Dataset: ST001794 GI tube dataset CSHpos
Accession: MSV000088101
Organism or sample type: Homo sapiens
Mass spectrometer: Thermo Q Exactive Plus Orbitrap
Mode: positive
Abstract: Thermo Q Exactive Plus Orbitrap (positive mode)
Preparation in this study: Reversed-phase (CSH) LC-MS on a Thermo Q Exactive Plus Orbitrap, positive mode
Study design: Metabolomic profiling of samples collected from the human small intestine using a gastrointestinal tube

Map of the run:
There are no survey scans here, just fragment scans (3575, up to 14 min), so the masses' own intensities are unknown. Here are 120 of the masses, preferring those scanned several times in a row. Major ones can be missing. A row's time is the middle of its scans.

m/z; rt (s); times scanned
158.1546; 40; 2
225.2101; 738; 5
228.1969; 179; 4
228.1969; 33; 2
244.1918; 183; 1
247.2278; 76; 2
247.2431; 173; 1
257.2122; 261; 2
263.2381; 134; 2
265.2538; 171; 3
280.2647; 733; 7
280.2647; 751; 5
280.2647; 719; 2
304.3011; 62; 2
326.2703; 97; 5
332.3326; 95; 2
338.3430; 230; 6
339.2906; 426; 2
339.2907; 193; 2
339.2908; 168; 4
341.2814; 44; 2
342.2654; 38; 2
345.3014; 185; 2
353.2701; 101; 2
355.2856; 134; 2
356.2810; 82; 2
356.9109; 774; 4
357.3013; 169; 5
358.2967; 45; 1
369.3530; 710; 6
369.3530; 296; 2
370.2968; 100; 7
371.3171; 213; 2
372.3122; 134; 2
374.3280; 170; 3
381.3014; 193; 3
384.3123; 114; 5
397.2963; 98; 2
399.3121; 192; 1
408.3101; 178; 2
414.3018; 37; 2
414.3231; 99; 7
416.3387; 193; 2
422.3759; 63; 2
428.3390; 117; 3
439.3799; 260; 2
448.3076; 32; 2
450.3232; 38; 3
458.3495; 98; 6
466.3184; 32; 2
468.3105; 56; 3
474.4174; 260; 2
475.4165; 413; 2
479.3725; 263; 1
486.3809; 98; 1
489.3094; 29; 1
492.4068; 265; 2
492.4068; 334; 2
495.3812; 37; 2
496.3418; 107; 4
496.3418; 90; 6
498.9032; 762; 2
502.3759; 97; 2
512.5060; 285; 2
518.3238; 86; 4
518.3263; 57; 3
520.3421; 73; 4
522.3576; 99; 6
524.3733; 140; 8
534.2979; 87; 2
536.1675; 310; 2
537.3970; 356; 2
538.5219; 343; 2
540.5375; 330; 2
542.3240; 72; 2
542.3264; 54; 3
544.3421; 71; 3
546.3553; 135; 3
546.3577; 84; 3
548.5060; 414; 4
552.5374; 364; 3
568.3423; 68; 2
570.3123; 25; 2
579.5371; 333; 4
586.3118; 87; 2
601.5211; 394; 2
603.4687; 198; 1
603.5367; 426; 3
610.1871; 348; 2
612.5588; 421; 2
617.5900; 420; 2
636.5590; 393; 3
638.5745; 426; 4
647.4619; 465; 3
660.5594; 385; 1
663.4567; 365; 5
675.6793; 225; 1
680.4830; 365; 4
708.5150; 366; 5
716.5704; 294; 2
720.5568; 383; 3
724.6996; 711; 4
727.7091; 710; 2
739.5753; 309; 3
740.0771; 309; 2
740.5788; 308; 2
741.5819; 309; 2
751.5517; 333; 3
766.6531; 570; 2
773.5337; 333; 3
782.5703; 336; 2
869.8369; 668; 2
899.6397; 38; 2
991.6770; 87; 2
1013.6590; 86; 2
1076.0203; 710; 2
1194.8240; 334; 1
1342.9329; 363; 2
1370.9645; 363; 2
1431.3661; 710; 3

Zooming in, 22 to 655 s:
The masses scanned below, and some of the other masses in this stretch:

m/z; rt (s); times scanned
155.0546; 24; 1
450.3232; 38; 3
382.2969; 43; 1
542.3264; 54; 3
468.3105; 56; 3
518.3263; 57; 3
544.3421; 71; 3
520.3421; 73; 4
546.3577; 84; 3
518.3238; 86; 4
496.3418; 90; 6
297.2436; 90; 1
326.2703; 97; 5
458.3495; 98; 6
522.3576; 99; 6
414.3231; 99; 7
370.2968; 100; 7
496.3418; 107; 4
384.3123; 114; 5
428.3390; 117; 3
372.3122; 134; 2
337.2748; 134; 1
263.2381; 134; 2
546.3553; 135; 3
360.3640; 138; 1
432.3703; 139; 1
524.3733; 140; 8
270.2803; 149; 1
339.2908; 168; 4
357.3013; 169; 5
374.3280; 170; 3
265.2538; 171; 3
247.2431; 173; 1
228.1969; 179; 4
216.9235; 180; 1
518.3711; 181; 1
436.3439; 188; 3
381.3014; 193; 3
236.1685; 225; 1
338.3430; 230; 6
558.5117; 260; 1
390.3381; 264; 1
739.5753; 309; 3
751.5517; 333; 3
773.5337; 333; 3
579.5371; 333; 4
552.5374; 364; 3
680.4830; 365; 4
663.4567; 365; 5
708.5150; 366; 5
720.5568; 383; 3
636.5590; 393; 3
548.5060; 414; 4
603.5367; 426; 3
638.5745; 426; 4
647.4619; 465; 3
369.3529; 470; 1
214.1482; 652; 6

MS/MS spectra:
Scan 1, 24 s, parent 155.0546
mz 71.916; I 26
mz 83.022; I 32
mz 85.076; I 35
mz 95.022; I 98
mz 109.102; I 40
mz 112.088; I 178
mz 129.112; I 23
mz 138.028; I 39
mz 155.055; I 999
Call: Composition C3H8N4NaO2+; not identified further.

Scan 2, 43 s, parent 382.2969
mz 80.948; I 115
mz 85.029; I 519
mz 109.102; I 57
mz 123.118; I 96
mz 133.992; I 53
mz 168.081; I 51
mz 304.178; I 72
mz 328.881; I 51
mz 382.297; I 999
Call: Tentative composition C22H40NO4+. Confidence 0.70.
Peaks: 85.029 = C4H5O2+; 109.102 = C8H13+; 123.118 = C9H15+; 168.081 = C12H10N+; 382.297 = C22H40NO4+ precursor

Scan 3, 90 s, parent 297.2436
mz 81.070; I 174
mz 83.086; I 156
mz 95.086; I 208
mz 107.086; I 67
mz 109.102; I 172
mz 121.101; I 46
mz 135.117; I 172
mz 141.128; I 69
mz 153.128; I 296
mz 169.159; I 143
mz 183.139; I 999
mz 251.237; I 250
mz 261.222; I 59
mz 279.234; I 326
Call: Ion C18H33O3+, likely [M+H]+ of C18H32O3; structure open. Confidence 0.81.
Peaks: 81.070 = C6H9+; 83.086 = C6H11+; 95.086 = C7H11+; 107.086 = C8H11+; 109.102 = C8H13+; 121.101 = C9H13+; 135.117 = C10H15+; 141.128 = C9H17O+; 153.128 = C10H17O+; 169.159 = C11H21O+; 183.139 = C11H19O2+; 251.237 = C17H31O+ (CH2O2 lost); 261.222 = C18H29O+ (2 H2O lost)

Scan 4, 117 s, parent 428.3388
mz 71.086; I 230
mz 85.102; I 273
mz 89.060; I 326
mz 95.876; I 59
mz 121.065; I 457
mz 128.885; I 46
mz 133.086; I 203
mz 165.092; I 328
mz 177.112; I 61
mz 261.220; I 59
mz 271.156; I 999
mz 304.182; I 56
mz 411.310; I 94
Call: Ion C24H46NO5+, likely [M+NH4]+ of C24H42O5; structure open. Confidence 0.99.
Peaks: 71.086 = C5H11+; 85.102 = C6H13+; 121.065 = C8H9O+; 165.092 = C10H13O2+; 271.156 = C14H23O5+

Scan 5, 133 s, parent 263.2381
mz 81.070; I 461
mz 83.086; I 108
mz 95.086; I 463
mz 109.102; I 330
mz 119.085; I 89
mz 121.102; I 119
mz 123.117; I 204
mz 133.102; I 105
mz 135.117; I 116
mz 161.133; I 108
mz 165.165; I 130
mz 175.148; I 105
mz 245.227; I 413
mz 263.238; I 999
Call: Composition C18H31O+; not identified further. Confidence 1.00. Likely class: Fatty Acyls.
Peaks: 81.070 = C6H9+; 83.086 = C6H11+; 95.086 = C7H11+; 109.102 = C8H13+; 119.085 = C9H11+; 121.102 = C9H13+; 123.117 = C9H15+; 133.102 = C10H13+; 135.117 = C10H15+; 161.133 = C12H17+; 165.165 = C12H21+ (C6H10O lost); 175.148 = C13H19+ (C5H12O lost); 245.227 = C18H29+ (H2O lost); 263.238 = C18H31O+ precursor

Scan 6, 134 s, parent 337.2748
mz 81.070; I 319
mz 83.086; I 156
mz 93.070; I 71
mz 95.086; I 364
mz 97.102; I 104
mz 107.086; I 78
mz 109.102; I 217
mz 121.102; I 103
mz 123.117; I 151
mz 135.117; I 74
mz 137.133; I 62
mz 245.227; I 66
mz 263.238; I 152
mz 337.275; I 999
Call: Ion C21H37O3+, likely [M+H-H2O]+ of C21H38O4; structure open. Confidence 0.88.
Peaks: 81.070 = C6H9+; 83.086 = C6H11+; 93.070 = C7H9+; 95.086 = C7H11+; 97.102 = C7H13+; 107.086 = C8H11+; 109.102 = C8H13+; 121.102 = C9H13+; 123.117 = C9H15+; 135.117 = C10H15+; 137.133 = C10H17+; 245.227 = C18H29+ (C3H8O3 lost); 263.238 = C18H31O+ (C3H6O2 lost); 337.275 = C21H37O3+ precursor

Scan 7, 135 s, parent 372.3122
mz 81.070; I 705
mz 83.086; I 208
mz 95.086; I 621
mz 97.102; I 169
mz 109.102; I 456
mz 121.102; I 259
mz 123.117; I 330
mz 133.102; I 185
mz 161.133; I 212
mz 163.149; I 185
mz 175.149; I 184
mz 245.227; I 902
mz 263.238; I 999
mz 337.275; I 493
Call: Elutes with scan 6, and the two masses fit one molecule, C21H38O4, as [M+H-H2O]+ there and [M+NH4]+ here. C21H38O4, seen as [M+NH4]+: MG 18:2. The chain is known only by its carbons and double bonds. Class: monoacylglycerol.
Peaks: 81.070 = C6H9+; 83.086 = C6H11+; 95.086 = C7H11+; 97.102 = C7H13+; 109.102 = C8H13+; 121.102 = C9H13+; 123.117 = C9H15+; 133.102 = C10H13+; 161.133 = C12H17+; 163.149 = C12H19+; 175.149 = C13H19+; 245.227 = C18H29+; 263.238 = C18H31O+; 337.275 = C21H37O3+ (H2O + NH3 lost)

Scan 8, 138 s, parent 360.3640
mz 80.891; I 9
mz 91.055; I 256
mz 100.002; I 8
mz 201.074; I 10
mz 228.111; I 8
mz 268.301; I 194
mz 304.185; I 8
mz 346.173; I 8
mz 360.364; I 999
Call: [M]+ of C25H46N: Cetalkonium, CCCCCCCCCCCCCCCC[N+](C)(C)Cc1ccccc1, or an isomer much like it. Confidence 0.90. Likely class: Benzene and substituted derivatives.
Peaks: 91.055 = C7H7+; 268.301 = C18H38N+ (C7H8 lost); 360.364 = C25H46N+ precursor

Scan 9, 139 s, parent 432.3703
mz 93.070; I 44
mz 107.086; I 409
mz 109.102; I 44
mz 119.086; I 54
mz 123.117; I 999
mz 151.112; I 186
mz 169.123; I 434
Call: The ion is best explained as C24H50NO5+.
Peaks: 93.070 = C7H9+; 107.086 = C8H11+; 109.102 = C8H13+; 119.086 = C9H11+; 123.117 = C9H15+; 151.112 = C10H15O+; 169.123 = C10H17O2+

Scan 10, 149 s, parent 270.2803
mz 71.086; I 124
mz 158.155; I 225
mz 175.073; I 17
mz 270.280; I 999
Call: Composition C17H36NO+; not identified further. Confidence 0.99.
Peaks: 71.086 = C5H11+; 158.155 = C9H20NO+; 270.280 = C17H36NO+ precursor

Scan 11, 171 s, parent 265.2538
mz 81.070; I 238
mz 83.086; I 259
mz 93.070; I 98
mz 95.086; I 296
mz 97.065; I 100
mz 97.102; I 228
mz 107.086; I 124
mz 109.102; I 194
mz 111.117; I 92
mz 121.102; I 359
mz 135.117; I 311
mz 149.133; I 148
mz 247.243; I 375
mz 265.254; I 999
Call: Composition C18H33O+; not identified further. Confidence 1.00. Likely class: Fatty Acyls.
Peaks: 81.070 = C6H9+; 83.086 = C6H11+; 93.070 = C7H9+; 95.086 = C7H11+; 97.065 = C6H9O+; 97.102 = C7H13+; 107.086 = C8H11+; 109.102 = C8H13+; 111.117 = C8H15+; 121.102 = C9H13+; 135.117 = C10H15+; 149.133 = C11H17+; 247.243 = C18H31+ (H2O lost); 265.254 = C18H33O+ precursor

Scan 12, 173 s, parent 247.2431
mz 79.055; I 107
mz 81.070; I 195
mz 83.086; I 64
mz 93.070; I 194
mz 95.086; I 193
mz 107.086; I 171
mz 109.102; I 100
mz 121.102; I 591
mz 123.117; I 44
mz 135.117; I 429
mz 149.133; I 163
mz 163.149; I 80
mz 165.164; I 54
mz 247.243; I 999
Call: Composition C18H31+; not identified further. Confidence 1.00.
Peaks: 79.055 = C6H7+; 81.070 = C6H9+; 83.086 = C6H11+; 93.070 = C7H9+; 95.086 = C7H11+; 107.086 = C8H11+; 109.102 = C8H13+; 121.102 = C9H13+; 123.117 = C9H15+; 135.117 = C10H15+; 149.133 = C11H17+ (C7H14 lost); 163.149 = C12H19+ (C6H12 lost); 165.164 = C12H21+ (C6H10 lost); 247.243 = C18H31+ precursor

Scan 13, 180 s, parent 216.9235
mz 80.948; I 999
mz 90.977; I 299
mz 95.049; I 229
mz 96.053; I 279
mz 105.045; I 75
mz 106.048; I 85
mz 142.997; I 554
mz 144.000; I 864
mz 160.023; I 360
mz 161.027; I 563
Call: Likely salt cluster ion: C2O2ClF3Na3+. Confidence 0.97.

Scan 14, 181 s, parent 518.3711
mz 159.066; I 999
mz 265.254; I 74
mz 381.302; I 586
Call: Ion C27H52NO8+, likely [M+NH4]+ of C27H48O8; structure open. Confidence 1.00.
Peaks: 159.066 = C7H11O4+; 265.254 = C18H33O+; 381.302 = C23H41O4+
Chance of each structure for C27H48O8 [M+NH4]+: 0.45 2,3-diacetyloxypropyl 12-acetyloxyoctadecanoate, CCCCCCC(CCCCCCCCCCC(=O)OCC(COC(C)=O)OC(C)=O)OC(C)=O; 0.07 1,3-diacetyloxypropan-2-yl 12-acetyloxyoctadecanoate, CCCCCCC(CCCCCCCCCCC(=O)OC(COC(C)=O)COC(C)=O)OC(C)=O; 0.06 CCCCCCCC(CCCCCCCCCC(=O)OCC(COC(C)=O)OC(C)=O)OC(C)=O; 0.04 2,3-diacetyloxypropyl 9-acetyloxyoctadecanoate, CCCCCCCCCC(CCCCCCCC(=O)OCC(COC(C)=O)OC(C)=O)OC(C)=O; 0.03 1,3-diacetyloxypropan-2-yl 10-acetyloxyoctadecanoate, CCCCCCCCC(CCCCCCCCC(=O)OC(COC(C)=O)COC(C)=O)OC(C)=O; 0.35 not listed

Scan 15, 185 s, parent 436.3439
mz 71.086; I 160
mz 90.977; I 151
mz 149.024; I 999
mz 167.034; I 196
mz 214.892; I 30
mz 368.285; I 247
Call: Ion C26H46NO4+, likely [M+NH4]+ of C26H42O4; structure open. Confidence 0.90. Likely class: Benzene and substituted derivatives.
Peaks: 71.086 = C5H11+; 149.024 = C8H5O3+; 167.034 = C8H7O4+
Chance of each structure for C26H42O4 [M+NH4]+: 0.11 Dinonyl phthalate, CCCCCCCCCOC(=O)c1ccccc1C(=O)OCCCCCCCCC; 0.05 Octyl decyl phthalate, CCCCCCCCCCOC(=O)c1ccccc1C(=O)OCCCCCCCC; 0.04 1-O-heptyl 2-O-undecyl benzene-1,2-dicarboxylate, CCCCCCCCCCCOC(=O)c1ccccc1C(=O)OCCCCCCC; 0.03 bis(2-ethylheptyl) benzene-1,2-dicarboxylate, CCCCCC(CC)COC(=O)c1ccccc1C(=O)OCC(CC)CCCCC; 0.77 not listed

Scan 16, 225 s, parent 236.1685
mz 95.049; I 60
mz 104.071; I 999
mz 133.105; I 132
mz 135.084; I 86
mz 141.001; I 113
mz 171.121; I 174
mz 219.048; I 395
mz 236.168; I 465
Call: Fragments with one fitting formula: 104.071 C4H10NO2+.

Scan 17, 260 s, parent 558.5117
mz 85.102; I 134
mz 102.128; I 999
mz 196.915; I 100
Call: Tentative composition C33H68NO5+. Confidence 0.63.
Peaks: 85.102 = C6H13+

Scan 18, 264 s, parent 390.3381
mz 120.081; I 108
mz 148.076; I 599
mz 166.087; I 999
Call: Ion C25H44NO2+, likely [M+H]+ of C25H43NO2; structure open. Confidence 0.79. Likely class: Benzene and substituted derivatives.
Peaks: 120.081 = C8H10N+; 148.076 = C9H10NO+; 166.087 = C9H12NO2+

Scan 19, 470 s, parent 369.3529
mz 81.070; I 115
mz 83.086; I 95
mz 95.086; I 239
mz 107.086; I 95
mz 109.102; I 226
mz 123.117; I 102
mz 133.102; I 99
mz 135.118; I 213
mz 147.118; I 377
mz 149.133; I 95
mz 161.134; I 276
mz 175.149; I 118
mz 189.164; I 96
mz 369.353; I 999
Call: [M+H-2H2O]+ of C27H48O2; a weak lead is 5-beta-cholestan-3-beta,6-beta-diol, CC(C)CCCC(C)C1CCC2C3CC(O)C4CC(O)CCC4(C)C3CCC12C or something close to it. Confidence 0.68. Likely class: Steroids and steroid derivatives.
Peaks: 81.070 = C6H9+; 83.086 = C6H11+; 95.086 = C7H11+; 107.086 = C8H11+; 109.102 = C8H13+; 123.117 = C9H15+; 133.102 = C10H13+; 135.118 = C10H15+; 147.118 = C11H15+; 149.133 = C11H17+; 161.134 = C12H17+; 175.149 = C13H19+; 189.164 = C14H21+; 369.353 = C27H45+ precursor

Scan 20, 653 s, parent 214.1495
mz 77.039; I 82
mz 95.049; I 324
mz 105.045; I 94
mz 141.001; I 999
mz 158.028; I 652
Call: No confident match or formula.

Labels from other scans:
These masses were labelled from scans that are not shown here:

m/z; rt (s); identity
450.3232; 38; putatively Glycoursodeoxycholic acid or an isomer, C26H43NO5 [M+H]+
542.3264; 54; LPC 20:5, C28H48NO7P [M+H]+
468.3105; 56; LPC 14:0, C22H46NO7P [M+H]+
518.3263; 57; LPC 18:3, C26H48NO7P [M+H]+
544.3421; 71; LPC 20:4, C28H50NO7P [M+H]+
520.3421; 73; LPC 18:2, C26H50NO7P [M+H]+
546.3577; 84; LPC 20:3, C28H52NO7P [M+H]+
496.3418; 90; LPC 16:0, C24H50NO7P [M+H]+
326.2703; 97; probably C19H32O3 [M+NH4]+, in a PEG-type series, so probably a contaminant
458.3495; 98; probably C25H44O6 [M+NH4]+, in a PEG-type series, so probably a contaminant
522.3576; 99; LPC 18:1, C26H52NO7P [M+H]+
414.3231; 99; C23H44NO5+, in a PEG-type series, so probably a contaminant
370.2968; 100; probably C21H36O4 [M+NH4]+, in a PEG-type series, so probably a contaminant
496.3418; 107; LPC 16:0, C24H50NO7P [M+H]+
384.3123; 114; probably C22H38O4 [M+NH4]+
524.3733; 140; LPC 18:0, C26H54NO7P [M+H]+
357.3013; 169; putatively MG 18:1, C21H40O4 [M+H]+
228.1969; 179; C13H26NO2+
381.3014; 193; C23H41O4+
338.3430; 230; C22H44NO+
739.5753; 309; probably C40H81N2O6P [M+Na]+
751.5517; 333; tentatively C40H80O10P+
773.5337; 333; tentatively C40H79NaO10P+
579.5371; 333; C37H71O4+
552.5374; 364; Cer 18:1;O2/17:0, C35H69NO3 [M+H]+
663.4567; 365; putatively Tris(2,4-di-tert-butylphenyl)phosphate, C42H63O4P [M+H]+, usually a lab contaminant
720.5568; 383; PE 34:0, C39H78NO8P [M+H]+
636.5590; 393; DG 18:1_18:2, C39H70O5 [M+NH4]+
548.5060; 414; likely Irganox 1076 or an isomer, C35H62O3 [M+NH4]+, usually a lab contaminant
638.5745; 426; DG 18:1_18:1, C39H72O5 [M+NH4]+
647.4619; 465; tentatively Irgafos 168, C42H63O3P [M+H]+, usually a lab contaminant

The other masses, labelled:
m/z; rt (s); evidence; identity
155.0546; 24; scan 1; probably C3H8N4NaO2+
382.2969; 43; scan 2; tentatively C22H40NO4+
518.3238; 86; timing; probably [M+Na]+ of the molecule that gives 496.3418 (LPC 16:0)
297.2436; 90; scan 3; probably C18H32O3 [M+H]+
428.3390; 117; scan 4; probably C24H42O5 [M+NH4]+
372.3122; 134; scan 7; putatively MG 18:2, C21H38O4 [M+NH4]+
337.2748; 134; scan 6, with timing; probably [M+H-H2O]+ of the molecule that gives 372.3122 (putatively MG 18:2)
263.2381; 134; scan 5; C18H31O+
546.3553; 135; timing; probably [M+Na]+ of the molecule that gives 524.3733 (LPC 18:0)
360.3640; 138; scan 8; Cetalkonium or an isomer, C25H46N [M]+, usually a lab contaminant
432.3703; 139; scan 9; C24H50NO5+
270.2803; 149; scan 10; C17H36NO+
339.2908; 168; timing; probably [M+H-H2O]+ of the molecule that gives 357.3013 (putatively MG 18:1)
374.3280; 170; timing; probably [M+NH4]+ of the molecule that gives 357.3013 (putatively MG 18:1)
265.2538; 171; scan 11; C18H33O+
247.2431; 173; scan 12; C18H31+
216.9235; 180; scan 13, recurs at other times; probably a salt cluster ion (perhaps background, or a peak's tail)
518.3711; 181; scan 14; probably C27H48O8 [M+NH4]+
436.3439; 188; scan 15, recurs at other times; probably C26H42O4 [M+NH4]+ (perhaps background, or a peak's tail)
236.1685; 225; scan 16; unlabelled
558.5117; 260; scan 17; tentatively C33H68NO5+
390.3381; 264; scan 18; probably C25H43NO2 [M+H]+
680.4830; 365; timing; probably [M+NH4]+ of the molecule that gives 663.4567 (putatively Tris(2,4-di-tert-butylphenyl)phosphate), usually a lab contaminant
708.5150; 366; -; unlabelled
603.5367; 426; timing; probably [M+H-H2O]+ of the molecule that gives 638.5745 (DG 18:1_18:1)
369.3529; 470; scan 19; tentatively 5-beta-cholestan-3-beta,6-beta-diol or an isomer, C27H48O2 [M+H-2H2O]+
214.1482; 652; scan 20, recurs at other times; unlabelled (perhaps background, or a peak's tail)

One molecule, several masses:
- At 90 s, 2 masses probably come from one molecule, LPC 16:0 (C24H50NO7P): 496.3418 [M+H]+ and 518.3238 [M+Na]+.
- At 134 s, 2 masses probably come from one molecule, putatively MG 18:2 (C21H38O4): 372.3122 [M+NH4]+ and 337.2748 [M+H-H2O]+.
- At 140 s, 2 masses probably come from one molecule, LPC 18:0 (C26H54NO7P): 524.3733 [M+H]+ and 546.3553 [M+Na]+.
- At 169 s, 3 masses probably come from one molecule, putatively MG 18:1 (C21H40O4): 357.3013 [M+H]+, 374.3280 [M+NH4]+ and 339.2908 [M+H-H2O]+.
- At 365 s, 2 masses probably come from one molecule, putatively Tris(2,4-di-tert-butylphenyl)phosphate (C42H63O4P), usually a lab contaminant: 663.4567 [M+H]+ and 680.4830 [M+NH4]+.
- At 426 s, 2 masses probably come from one molecule, DG 18:1_18:1 (C39H72O5): 638.5745 [M+NH4]+ and 603.5367 [M+H-H2O]+.